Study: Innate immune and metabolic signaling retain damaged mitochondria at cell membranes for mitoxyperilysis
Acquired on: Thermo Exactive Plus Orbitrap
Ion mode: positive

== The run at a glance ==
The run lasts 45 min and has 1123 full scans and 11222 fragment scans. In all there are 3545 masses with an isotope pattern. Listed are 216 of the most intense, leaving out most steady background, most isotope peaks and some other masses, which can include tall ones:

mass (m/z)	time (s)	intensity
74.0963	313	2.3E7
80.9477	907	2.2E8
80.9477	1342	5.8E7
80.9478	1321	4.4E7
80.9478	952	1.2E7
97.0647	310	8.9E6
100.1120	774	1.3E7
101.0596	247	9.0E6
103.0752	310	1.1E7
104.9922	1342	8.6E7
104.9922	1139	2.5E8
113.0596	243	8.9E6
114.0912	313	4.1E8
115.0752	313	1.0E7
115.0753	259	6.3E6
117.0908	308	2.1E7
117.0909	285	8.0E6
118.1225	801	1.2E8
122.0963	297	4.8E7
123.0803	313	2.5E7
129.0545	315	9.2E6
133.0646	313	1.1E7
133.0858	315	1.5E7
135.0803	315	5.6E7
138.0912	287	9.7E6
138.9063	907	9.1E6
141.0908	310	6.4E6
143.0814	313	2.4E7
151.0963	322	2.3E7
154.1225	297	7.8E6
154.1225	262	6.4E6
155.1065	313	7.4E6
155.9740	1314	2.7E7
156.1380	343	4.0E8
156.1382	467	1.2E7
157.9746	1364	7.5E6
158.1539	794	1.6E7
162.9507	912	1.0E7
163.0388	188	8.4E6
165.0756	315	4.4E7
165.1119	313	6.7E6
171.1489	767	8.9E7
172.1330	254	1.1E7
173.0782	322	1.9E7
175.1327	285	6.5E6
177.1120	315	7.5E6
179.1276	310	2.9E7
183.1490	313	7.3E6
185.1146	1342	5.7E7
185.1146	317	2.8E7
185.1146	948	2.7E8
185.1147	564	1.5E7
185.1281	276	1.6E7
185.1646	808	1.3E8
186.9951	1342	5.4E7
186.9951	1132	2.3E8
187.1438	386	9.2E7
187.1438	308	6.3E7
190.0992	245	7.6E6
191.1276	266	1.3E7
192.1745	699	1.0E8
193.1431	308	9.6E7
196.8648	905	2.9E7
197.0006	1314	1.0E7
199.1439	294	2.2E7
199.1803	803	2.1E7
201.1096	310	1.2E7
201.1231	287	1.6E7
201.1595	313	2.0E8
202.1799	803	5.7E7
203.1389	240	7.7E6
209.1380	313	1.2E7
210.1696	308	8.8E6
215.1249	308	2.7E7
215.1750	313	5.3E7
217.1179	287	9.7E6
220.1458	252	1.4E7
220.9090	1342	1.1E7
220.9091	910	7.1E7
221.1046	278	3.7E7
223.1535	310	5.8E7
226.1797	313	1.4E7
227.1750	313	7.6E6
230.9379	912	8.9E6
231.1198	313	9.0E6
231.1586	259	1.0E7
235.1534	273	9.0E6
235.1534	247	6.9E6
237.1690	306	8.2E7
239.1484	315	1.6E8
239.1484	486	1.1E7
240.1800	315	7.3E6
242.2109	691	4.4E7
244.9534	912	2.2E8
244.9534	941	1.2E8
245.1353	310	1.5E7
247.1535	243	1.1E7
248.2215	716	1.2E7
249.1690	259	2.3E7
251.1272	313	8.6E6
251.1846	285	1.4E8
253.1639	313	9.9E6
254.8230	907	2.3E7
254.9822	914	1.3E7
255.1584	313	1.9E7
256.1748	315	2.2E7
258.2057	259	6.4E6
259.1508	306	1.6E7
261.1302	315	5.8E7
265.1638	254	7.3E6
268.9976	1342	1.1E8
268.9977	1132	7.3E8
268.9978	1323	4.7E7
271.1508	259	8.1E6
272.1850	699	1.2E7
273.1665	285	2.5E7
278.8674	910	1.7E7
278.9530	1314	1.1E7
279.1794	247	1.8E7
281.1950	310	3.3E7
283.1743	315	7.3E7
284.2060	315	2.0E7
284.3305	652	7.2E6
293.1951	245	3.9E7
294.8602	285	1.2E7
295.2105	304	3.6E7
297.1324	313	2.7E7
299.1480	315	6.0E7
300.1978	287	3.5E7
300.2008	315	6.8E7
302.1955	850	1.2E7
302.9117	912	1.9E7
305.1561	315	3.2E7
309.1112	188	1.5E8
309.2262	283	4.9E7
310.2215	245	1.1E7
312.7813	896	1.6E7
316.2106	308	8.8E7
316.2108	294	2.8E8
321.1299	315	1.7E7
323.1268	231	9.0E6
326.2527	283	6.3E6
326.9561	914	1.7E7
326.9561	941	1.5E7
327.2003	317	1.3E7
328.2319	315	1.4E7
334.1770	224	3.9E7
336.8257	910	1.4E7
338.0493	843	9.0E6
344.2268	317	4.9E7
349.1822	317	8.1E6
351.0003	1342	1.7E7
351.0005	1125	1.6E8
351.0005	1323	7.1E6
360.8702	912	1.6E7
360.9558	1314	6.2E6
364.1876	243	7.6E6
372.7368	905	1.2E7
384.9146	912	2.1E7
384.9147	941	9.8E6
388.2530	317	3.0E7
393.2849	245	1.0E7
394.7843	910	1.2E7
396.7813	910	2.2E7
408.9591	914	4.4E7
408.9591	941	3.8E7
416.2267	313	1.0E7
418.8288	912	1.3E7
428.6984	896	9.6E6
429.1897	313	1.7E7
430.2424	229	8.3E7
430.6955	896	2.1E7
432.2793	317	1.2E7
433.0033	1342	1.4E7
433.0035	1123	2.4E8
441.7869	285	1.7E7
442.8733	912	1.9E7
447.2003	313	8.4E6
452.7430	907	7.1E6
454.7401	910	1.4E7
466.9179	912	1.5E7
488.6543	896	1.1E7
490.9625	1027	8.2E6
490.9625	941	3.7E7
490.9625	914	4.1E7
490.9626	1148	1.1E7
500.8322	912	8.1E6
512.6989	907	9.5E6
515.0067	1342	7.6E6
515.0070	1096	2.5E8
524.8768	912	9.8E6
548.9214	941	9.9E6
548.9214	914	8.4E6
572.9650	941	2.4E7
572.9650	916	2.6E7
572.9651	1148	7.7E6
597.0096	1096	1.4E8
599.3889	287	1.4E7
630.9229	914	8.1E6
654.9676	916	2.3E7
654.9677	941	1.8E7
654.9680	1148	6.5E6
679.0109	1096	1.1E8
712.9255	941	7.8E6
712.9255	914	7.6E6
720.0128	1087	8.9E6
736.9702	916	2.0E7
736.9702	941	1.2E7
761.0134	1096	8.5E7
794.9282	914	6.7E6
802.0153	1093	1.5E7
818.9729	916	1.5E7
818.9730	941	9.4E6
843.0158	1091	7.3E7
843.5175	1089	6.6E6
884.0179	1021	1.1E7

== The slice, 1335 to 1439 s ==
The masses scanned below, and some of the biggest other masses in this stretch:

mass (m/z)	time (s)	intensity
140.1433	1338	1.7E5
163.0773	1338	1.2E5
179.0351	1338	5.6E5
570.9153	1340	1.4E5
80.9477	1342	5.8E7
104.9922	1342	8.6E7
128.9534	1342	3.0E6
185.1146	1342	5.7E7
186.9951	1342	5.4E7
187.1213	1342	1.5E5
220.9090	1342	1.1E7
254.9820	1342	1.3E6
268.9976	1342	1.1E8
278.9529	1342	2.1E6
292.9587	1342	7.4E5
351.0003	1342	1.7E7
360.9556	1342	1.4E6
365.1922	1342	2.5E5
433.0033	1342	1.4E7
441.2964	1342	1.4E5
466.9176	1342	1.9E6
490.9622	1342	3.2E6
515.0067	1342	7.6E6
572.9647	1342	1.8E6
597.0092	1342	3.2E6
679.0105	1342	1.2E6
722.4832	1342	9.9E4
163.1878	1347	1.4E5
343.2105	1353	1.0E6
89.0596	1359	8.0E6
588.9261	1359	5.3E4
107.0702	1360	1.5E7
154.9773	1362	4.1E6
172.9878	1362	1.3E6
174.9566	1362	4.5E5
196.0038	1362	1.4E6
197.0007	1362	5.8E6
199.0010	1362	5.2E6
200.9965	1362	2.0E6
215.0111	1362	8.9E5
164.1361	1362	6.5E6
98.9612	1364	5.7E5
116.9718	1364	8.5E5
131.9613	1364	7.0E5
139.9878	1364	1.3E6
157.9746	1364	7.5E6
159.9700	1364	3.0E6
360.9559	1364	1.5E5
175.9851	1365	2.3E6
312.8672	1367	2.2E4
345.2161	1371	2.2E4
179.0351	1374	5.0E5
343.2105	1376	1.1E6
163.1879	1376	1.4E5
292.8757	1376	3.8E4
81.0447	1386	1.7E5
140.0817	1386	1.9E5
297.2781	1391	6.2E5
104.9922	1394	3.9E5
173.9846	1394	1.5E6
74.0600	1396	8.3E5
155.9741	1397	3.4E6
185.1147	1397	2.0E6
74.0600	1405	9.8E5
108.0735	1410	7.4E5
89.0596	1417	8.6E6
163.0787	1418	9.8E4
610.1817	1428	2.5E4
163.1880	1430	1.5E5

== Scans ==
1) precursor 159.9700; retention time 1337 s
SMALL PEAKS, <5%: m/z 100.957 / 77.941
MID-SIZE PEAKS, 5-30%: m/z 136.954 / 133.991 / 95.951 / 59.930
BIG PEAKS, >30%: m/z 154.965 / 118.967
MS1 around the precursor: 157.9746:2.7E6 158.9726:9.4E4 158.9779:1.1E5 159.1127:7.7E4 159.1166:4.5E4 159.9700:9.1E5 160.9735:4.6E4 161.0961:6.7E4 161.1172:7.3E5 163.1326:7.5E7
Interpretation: Reads as inorganic or metal-containing ion.

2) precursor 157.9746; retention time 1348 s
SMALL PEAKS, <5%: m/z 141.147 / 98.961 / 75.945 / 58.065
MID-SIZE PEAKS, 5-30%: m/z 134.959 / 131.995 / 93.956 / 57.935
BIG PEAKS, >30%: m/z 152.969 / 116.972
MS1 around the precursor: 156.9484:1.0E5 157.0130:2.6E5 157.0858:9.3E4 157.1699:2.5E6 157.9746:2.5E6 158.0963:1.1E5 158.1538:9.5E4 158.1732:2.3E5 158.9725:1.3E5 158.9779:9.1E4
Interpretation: Reads as inorganic or metal-containing ion.

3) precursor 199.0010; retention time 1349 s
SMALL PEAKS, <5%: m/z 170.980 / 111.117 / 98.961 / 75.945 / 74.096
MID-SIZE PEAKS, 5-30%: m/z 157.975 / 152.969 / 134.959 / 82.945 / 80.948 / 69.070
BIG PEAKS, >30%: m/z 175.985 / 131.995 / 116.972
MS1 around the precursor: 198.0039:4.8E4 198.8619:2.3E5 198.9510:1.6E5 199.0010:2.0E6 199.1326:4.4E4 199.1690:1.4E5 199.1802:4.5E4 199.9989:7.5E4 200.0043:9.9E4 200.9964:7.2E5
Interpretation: Reads as inorganic or metal-containing ion.

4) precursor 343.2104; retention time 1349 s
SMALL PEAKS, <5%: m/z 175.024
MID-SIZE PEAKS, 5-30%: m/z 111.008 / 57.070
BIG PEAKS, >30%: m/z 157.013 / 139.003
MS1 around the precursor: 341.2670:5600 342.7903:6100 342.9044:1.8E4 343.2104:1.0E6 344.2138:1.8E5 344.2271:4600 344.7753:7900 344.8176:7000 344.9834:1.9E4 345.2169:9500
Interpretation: [M+H]+ of C18H30O6; a weak lead is tributyl (Z)-prop-1-ene-1,2,3-tricarboxylate, CCCCOC(=O)C=C(CC(=O)OCCCC)C(=O)OCCCC or something close to it.
Annotated peaks:
  157.013 C6H5O5+
  111.008 C5H3O3+
  57.070 C4H9+

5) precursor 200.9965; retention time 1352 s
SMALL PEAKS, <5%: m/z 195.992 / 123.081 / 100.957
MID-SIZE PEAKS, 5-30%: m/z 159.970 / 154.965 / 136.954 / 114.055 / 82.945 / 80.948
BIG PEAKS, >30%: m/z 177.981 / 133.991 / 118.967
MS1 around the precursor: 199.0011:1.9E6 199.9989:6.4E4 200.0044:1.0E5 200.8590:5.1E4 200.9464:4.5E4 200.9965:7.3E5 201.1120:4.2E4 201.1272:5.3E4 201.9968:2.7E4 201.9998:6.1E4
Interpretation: Reads as inorganic or metal-containing ion.

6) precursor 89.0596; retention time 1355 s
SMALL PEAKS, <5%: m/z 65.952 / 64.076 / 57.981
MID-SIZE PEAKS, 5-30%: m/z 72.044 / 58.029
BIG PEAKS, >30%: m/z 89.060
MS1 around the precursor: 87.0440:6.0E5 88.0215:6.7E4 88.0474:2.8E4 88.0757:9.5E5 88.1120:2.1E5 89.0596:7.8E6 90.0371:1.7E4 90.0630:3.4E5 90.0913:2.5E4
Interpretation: Small ions: 58.029 C2H4NO+.

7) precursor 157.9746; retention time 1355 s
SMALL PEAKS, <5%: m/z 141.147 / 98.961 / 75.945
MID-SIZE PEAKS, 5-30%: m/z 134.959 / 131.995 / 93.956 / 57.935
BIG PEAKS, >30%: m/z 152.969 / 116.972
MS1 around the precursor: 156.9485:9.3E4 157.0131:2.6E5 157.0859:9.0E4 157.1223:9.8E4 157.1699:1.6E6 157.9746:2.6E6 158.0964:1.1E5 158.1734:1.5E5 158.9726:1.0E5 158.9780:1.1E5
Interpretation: Reads as inorganic or metal-containing ion.

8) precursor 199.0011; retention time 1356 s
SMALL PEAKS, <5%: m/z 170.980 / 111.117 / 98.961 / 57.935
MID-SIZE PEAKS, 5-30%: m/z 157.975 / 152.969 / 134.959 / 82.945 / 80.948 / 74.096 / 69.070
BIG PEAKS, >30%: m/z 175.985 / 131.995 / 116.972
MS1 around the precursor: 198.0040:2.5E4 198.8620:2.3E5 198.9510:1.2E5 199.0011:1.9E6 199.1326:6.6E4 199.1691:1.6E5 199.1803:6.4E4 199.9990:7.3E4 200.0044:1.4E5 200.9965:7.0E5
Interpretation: Reads as inorganic or metal-containing ion.

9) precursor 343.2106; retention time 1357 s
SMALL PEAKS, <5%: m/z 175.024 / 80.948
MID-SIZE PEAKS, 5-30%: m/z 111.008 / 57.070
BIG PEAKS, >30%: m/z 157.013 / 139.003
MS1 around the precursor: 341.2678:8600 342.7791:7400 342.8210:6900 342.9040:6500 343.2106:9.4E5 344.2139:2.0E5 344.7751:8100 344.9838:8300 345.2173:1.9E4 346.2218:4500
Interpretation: [M+H]+ of C18H30O6; a weak lead is tributyl (Z)-prop-1-ene-1,2,3-tricarboxylate, CCCCOC(=O)C=C(CC(=O)OCCCC)C(=O)OCCCC or something close to it.
Annotated peaks:
  157.013 C6H5O5+
  111.008 C5H3O3+
  57.070 C4H9+

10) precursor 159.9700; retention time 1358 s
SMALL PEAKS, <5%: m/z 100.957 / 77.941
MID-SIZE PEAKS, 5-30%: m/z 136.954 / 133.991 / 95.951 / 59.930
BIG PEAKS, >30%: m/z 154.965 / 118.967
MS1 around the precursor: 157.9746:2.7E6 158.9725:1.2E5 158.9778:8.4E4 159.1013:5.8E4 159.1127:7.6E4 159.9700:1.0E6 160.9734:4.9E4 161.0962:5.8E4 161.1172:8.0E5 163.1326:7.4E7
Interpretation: Reads as inorganic or metal-containing ion.

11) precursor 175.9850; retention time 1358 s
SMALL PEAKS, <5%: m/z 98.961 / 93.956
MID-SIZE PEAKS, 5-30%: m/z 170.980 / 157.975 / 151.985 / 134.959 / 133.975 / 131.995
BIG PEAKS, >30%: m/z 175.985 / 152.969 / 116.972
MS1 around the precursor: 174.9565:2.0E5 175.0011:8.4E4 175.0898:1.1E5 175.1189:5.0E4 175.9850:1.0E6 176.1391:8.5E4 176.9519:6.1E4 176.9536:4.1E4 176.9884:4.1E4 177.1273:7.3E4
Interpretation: Reads as inorganic or metal-containing ion.

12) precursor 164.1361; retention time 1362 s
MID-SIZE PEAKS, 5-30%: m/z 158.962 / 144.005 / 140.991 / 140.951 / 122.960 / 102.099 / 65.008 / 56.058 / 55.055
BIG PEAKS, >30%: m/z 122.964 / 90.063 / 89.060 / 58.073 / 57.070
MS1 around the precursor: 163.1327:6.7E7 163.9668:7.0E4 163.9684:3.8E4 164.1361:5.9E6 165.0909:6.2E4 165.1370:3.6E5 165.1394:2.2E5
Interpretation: Not annotated.

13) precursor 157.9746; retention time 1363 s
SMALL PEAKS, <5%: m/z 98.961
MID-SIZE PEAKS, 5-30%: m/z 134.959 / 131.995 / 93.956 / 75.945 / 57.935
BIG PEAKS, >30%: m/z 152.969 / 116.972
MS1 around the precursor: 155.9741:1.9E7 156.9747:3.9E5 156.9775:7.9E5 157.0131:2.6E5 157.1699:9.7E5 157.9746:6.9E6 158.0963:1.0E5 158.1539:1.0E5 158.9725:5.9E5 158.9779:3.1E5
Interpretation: Reads as inorganic or metal-containing ion.

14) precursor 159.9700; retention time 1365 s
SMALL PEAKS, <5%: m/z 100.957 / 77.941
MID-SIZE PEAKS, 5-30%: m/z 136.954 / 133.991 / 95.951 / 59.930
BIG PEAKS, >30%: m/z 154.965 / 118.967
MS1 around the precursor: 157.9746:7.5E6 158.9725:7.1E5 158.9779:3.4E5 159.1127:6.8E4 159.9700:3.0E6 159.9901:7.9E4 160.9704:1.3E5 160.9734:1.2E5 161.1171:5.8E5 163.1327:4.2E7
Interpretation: Reads as inorganic or metal-containing ion.

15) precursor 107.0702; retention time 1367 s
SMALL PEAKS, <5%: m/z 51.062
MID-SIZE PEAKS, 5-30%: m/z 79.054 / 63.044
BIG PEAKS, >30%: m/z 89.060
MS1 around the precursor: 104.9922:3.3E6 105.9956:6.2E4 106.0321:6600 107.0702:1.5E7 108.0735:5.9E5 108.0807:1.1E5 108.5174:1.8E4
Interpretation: [M+H]+ of C4H10O3, probably Diethylene glycol, OCCOCCO.
Possible structures for C4H10O3 [M+H]+ (probability):
  Diethylene glycol, OCCOCCO 71%
  not listed 29%
Annotated peaks:
  89.060 C4H9O2+
  63.044 C2H7O2+

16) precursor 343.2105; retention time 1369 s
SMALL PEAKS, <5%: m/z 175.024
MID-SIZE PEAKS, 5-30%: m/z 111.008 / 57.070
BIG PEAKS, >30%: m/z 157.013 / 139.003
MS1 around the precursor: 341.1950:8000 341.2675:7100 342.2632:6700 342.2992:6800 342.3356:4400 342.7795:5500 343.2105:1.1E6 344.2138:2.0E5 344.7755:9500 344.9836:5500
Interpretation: [M+H]+ of C18H30O6; a weak lead is tributyl (Z)-prop-1-ene-1,2,3-tricarboxylate, CCCCOC(=O)C=C(CC(=O)OCCCC)C(=O)OCCCC or something close to it.
Annotated peaks:
  157.013 C6H5O5+
  111.008 C5H3O3+
  57.070 C4H9+

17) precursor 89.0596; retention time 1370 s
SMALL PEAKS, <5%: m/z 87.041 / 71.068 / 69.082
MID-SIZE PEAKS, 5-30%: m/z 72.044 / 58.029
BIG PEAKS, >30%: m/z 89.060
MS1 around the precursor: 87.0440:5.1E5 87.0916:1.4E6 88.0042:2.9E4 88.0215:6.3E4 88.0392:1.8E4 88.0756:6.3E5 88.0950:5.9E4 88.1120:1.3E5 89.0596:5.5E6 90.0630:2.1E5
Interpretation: Tentative composition C4H9O2+. This ion alone may not settle the call.

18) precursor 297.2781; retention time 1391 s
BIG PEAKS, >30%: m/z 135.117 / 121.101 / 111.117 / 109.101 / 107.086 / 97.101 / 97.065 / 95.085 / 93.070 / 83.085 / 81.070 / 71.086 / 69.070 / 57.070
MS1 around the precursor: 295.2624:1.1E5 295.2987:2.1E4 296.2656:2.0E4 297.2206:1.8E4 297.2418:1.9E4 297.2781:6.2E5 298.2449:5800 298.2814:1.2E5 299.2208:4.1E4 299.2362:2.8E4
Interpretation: A weak lead: FA 18:1 methyl ester, C19H36O2, [M+H]+.
Annotated peaks:
  135.117 C10H15+
  121.101 C9H13+
  111.117 C8H15+
  109.101 C8H13+
  107.086 C8H11+
  97.101 C7H13+
  97.065 C6H9O+
  95.085 C7H11+
  93.070 C7H9+
  83.085 C6H11+
  81.070 C6H9+
  71.086 C5H11+
  69.070 C5H9+
  57.070 C4H9+

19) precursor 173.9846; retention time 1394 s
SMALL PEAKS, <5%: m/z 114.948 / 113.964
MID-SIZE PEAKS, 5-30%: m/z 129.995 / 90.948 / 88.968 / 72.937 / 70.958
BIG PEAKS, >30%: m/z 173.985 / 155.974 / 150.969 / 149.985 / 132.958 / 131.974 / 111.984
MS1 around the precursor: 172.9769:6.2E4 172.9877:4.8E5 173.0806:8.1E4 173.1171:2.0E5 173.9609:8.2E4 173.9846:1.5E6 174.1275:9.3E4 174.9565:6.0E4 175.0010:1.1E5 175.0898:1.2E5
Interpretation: Reads as inorganic or metal-containing ion.

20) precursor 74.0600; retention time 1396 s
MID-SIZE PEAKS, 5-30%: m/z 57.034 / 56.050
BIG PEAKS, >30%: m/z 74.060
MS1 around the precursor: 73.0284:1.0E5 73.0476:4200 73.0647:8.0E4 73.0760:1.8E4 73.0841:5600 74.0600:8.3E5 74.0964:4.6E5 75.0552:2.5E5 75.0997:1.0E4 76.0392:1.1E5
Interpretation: Likely formula C3H7NO ([M+H]+, ion C3H8NO+).
Possible structures for C3H7NO [M+H]+ (probability):
  Aminoacetone, CC(=O)CN 39%
  Propanamide, CCC(N)=O 9%
  2-aminoprop-2-en-1-ol, C=C(N)CO 3%
  not listed 49%
Annotated peaks:
  74.060 C3H8NO+ precursor
  57.034 C3H5O+
  56.050 C3H6N+

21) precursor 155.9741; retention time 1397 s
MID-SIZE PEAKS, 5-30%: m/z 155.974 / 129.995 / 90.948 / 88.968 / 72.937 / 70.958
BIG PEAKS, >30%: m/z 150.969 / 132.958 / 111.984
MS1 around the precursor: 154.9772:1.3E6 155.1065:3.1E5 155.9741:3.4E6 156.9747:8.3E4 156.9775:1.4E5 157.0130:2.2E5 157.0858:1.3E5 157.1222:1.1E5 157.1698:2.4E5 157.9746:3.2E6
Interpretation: Reads as inorganic or metal-containing ion.

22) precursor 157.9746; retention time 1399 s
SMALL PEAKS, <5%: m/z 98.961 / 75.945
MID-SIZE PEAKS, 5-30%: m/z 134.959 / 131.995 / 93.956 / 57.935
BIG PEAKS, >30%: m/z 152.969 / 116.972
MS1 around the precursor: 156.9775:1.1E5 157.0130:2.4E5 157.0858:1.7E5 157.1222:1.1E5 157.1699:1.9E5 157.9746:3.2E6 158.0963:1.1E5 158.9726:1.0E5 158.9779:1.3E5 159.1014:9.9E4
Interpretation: Reads as inorganic or metal-containing ion.

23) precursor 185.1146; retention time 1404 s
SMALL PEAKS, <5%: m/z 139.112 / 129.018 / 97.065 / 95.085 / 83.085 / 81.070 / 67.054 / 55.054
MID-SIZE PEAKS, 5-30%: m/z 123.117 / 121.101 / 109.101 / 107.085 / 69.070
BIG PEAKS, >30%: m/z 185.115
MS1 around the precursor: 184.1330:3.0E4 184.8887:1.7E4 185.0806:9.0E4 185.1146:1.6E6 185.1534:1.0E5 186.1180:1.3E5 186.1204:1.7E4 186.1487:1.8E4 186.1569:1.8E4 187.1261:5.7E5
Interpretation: No annotation.

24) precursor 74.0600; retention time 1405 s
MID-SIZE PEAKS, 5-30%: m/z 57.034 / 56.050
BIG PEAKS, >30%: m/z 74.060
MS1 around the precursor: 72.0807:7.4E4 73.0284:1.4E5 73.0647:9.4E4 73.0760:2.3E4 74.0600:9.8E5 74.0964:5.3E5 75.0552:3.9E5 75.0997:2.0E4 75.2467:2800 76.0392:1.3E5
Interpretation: Likely formula C3H7NO ([M+H]+, ion C3H8NO+).
Possible structures for C3H7NO [M+H]+ (probability):
  Aminoacetone, CC(=O)CN 39%
  Propanamide, CCC(N)=O 9%
  2-aminoprop-2-en-1-ol, C=C(N)CO 3%
  not listed 49%
Annotated peaks:
  74.060 C3H8NO+ precursor
  57.034 C3H5O+
  56.050 C3H6N+

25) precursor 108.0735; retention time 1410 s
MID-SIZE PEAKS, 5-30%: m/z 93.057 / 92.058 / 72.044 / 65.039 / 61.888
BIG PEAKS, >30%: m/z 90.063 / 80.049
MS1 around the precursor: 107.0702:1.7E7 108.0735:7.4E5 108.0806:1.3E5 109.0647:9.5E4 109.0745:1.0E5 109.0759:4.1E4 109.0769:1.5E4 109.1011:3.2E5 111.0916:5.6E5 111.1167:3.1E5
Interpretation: Tentative composition C4H11O3+. What was isolated is the M+1 isotope of that ion.

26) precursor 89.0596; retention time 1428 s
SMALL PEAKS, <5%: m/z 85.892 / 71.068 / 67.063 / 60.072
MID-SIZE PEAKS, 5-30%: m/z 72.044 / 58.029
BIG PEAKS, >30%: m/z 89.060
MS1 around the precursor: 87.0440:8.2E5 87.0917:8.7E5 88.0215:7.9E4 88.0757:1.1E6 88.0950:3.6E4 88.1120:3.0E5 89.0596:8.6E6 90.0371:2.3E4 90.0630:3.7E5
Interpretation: Small ions: 58.029 C2H4NO+.

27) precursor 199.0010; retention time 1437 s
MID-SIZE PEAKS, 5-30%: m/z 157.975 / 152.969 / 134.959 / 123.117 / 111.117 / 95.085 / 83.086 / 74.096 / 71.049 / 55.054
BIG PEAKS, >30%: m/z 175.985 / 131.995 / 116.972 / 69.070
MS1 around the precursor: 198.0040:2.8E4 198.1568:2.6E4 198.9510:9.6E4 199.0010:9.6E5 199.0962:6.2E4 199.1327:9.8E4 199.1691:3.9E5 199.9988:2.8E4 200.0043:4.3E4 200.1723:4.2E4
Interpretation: Reads as inorganic or metal-containing ion. This scan alone may not settle the call.

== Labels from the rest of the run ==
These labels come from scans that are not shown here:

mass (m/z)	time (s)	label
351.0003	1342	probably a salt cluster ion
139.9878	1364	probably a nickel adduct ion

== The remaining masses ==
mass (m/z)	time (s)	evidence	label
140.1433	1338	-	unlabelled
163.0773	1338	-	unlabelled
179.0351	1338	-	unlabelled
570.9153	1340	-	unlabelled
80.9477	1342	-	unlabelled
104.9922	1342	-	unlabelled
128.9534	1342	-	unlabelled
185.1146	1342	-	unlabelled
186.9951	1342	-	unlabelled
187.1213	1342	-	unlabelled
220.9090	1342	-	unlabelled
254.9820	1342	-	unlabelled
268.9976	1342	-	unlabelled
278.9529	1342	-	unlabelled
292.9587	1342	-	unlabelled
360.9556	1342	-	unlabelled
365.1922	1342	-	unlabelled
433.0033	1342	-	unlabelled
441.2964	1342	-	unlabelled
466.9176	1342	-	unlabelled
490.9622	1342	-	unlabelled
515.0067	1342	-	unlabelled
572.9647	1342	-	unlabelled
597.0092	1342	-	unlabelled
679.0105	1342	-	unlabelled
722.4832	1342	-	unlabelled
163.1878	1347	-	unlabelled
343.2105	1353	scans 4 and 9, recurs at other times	tentatively tributyl (Z)-prop-1-ene-1,2,3-tricarboxylate or an isomer, C18H30O6 [M+H]+, usually a lab contaminant (perhaps background, or a peak's tail)
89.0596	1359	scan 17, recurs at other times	tentatively C4H9O2+ (perhaps background, or a peak's tail)
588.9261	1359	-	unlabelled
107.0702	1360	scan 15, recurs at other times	likely Diethylene glycol, C4H10O3 [M+H]+, usually a lab contaminant (perhaps background, or a peak's tail)
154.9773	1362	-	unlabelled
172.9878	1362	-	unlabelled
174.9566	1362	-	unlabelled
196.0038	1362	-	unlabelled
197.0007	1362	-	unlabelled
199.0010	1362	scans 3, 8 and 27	probably an inorganic or metal-containing ion
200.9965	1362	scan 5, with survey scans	probably an isotope peak of 199.0010
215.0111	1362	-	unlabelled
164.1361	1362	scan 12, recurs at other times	unlabelled (perhaps background, or a peak's tail)
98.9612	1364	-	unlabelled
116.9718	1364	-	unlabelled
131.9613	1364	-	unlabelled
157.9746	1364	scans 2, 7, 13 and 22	probably an inorganic or metal-containing ion
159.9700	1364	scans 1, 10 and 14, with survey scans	probably an isotope peak of 157.9746
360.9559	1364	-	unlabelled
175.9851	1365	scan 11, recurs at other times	probably an inorganic or metal-containing ion (perhaps background, or a peak's tail)
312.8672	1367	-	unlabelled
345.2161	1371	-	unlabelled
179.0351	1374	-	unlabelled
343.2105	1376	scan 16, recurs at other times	tentatively tributyl (Z)-prop-1-ene-1,2,3-tricarboxylate or an isomer, C18H30O6 [M+H]+, usually a lab contaminant (perhaps background, or a peak's tail)
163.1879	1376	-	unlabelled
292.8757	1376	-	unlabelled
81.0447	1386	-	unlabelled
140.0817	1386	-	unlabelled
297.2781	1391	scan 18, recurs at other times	tentatively FA 18:1 methyl ester, C19H36O2 [M+H]+ (perhaps background, or a peak's tail)
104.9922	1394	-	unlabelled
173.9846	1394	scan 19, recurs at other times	probably an inorganic or metal-containing ion (perhaps background, or a peak's tail)
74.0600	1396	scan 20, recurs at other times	probably C3H7NO [M+H]+ (perhaps background, or a peak's tail)
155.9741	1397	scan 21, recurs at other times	probably an inorganic or metal-containing ion (perhaps background, or a peak's tail)
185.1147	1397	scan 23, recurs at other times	unlabelled (perhaps background, or a peak's tail)
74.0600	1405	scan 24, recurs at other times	probably C3H7NO [M+H]+ (perhaps background, or a peak's tail)
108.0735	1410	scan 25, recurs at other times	perhaps an isotope peak of C4H11O3+ (perhaps background, or a peak's tail)
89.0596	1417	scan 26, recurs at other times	unlabelled (perhaps background, or a peak's tail)
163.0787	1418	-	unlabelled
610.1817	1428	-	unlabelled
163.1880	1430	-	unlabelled